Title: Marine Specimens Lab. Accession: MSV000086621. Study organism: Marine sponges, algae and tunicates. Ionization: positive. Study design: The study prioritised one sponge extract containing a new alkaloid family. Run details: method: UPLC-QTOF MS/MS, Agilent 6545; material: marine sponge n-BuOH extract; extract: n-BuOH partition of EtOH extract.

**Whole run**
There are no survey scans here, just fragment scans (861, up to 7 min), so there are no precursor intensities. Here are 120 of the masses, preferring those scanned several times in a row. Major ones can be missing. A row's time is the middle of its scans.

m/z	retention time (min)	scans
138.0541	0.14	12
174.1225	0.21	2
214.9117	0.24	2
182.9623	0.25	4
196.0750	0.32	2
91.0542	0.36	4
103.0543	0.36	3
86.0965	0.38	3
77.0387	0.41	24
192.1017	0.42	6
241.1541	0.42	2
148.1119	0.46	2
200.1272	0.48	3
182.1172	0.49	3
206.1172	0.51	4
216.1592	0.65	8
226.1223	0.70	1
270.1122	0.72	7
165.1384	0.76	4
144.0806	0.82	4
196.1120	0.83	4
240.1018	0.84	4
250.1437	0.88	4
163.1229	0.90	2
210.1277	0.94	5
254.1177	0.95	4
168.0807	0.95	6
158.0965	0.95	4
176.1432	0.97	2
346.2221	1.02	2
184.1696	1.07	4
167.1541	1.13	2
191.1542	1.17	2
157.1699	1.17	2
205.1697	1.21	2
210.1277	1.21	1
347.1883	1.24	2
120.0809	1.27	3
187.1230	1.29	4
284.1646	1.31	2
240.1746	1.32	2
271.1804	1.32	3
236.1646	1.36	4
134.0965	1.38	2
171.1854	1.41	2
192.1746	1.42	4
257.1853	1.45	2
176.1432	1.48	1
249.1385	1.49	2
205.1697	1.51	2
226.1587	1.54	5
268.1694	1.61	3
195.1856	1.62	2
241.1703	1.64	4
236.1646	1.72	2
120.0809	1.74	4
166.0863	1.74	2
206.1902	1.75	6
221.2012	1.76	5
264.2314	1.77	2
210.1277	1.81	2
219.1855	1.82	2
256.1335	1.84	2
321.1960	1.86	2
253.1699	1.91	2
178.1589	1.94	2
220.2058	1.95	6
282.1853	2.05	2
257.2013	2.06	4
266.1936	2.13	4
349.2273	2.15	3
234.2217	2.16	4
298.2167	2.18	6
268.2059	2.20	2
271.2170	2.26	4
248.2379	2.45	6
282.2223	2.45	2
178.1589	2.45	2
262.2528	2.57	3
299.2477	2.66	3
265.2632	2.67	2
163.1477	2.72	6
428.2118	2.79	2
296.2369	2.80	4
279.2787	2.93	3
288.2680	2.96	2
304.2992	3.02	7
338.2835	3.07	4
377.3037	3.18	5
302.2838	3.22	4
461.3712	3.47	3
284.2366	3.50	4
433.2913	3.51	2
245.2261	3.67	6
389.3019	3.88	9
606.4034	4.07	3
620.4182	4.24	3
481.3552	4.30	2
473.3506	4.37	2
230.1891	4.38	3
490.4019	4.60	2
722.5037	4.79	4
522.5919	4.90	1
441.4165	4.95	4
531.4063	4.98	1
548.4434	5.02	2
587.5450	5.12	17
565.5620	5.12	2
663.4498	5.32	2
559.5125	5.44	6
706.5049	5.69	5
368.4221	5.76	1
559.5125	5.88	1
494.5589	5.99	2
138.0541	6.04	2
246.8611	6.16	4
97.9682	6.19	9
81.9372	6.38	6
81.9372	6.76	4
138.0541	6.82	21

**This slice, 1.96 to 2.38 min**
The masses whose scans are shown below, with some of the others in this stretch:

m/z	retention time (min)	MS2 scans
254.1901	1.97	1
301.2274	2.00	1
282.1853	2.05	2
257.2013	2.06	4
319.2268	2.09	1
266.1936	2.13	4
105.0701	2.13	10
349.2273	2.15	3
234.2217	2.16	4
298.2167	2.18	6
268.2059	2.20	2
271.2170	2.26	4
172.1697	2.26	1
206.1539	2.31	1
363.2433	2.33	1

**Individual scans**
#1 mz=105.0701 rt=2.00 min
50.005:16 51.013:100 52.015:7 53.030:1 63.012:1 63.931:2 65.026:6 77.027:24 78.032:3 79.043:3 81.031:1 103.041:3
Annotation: Tentative composition C8H9+. Much of the strong signal is not assigned to this ion.

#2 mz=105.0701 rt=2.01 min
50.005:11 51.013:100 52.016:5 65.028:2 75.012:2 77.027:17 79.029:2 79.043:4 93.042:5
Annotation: Tentative composition C8H9+. Much of the strong signal is not assigned to this ion.

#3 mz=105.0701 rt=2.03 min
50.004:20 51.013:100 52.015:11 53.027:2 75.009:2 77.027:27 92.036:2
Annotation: Tentative composition C8H9+. Much of the strong signal is not assigned to this ion.

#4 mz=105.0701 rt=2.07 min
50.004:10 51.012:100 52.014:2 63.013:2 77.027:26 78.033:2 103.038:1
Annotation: Tentative composition C8H9+. Much of the strong signal is not assigned to this ion.

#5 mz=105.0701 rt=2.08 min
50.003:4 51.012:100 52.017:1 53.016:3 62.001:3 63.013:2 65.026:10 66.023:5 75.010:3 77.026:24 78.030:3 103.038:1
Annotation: Tentative composition C8H9+. Much of the strong signal is not assigned to this ion.

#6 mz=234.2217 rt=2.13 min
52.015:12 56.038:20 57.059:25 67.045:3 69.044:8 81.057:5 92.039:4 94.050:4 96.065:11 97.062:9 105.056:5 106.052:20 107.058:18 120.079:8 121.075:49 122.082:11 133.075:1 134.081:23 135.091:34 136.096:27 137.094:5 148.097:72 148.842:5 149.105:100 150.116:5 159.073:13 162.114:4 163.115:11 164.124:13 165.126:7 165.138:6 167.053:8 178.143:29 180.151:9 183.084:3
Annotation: Tentative composition C16H28N+. This scan alone may not settle the call. Much of the strong signal is not assigned to this ion.

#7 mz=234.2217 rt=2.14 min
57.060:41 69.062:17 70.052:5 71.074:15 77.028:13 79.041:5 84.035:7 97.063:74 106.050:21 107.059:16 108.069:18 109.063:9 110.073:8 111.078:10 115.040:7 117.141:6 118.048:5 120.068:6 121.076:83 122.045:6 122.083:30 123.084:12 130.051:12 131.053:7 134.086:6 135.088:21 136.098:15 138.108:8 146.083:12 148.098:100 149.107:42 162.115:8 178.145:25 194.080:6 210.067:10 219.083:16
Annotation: Tentative composition C16H28N+. This scan alone may not settle the call. Much of the strong signal is not assigned to this ion.

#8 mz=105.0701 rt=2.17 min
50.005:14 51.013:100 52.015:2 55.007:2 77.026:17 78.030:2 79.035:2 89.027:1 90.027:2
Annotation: Tentative composition C8H9+. Much of the strong signal is not assigned to this ion.

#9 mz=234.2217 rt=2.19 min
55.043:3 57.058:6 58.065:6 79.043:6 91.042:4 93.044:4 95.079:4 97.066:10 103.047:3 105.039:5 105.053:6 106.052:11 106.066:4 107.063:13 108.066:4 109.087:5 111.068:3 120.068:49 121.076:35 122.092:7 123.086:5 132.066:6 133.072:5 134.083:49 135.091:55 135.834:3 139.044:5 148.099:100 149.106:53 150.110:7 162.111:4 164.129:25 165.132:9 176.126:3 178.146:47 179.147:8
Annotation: Ion formula C16H28N+; adduct and structure open. This scan alone may not settle the call. Much of the strong signal is not assigned to this ion.

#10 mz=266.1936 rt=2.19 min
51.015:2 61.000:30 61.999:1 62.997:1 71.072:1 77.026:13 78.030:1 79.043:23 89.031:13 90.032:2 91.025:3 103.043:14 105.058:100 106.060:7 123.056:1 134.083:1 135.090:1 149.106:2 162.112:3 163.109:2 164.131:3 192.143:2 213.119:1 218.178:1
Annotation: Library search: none. Candidate ion formulas, none certain: C12H28NO5+, score 0.10.

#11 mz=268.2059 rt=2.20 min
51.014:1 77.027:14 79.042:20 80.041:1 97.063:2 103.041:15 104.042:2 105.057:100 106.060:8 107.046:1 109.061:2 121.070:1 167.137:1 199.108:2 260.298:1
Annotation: Tentative composition C19H26N+. This scan alone may not settle the call.

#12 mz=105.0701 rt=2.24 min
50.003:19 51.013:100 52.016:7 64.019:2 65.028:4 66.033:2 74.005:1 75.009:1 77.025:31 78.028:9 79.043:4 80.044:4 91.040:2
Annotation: Tentative composition C8H9+. Much of the strong signal is not assigned to this ion.

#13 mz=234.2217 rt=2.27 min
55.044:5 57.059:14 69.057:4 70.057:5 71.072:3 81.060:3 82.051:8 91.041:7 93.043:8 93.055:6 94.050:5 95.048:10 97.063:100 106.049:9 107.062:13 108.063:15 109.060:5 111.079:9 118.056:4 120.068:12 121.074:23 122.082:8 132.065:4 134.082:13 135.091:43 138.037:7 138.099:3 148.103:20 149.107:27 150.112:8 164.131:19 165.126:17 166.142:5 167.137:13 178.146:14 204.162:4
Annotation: Ion formula C16H28N+; adduct and structure open. This scan alone may not settle the call. Much of the strong signal is not assigned to this ion.

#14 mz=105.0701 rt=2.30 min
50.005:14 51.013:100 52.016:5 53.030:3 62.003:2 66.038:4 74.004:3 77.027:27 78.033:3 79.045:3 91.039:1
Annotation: Tentative composition C8H9+. Much of the strong signal is not assigned to this ion.

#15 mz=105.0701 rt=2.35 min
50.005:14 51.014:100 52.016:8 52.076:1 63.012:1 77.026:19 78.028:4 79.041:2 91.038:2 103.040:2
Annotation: Tentative composition C8H9+. Much of the strong signal is not assigned to this ion.

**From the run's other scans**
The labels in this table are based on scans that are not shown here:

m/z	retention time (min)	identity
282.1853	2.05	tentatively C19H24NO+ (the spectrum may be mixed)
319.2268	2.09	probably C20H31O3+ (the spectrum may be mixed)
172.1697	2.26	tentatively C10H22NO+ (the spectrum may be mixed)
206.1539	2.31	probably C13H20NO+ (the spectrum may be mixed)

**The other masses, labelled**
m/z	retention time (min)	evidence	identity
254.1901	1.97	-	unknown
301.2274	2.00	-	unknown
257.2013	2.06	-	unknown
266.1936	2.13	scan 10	unknown
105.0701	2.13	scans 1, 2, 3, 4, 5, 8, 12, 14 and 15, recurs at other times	tentatively C8H9+ (the spectrum may be mixed) (perhaps background, or a peak's tail)
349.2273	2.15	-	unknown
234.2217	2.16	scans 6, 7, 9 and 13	tentatively C16H28N+ (the spectrum may be mixed)
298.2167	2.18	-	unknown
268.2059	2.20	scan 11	tentatively C19H26N+
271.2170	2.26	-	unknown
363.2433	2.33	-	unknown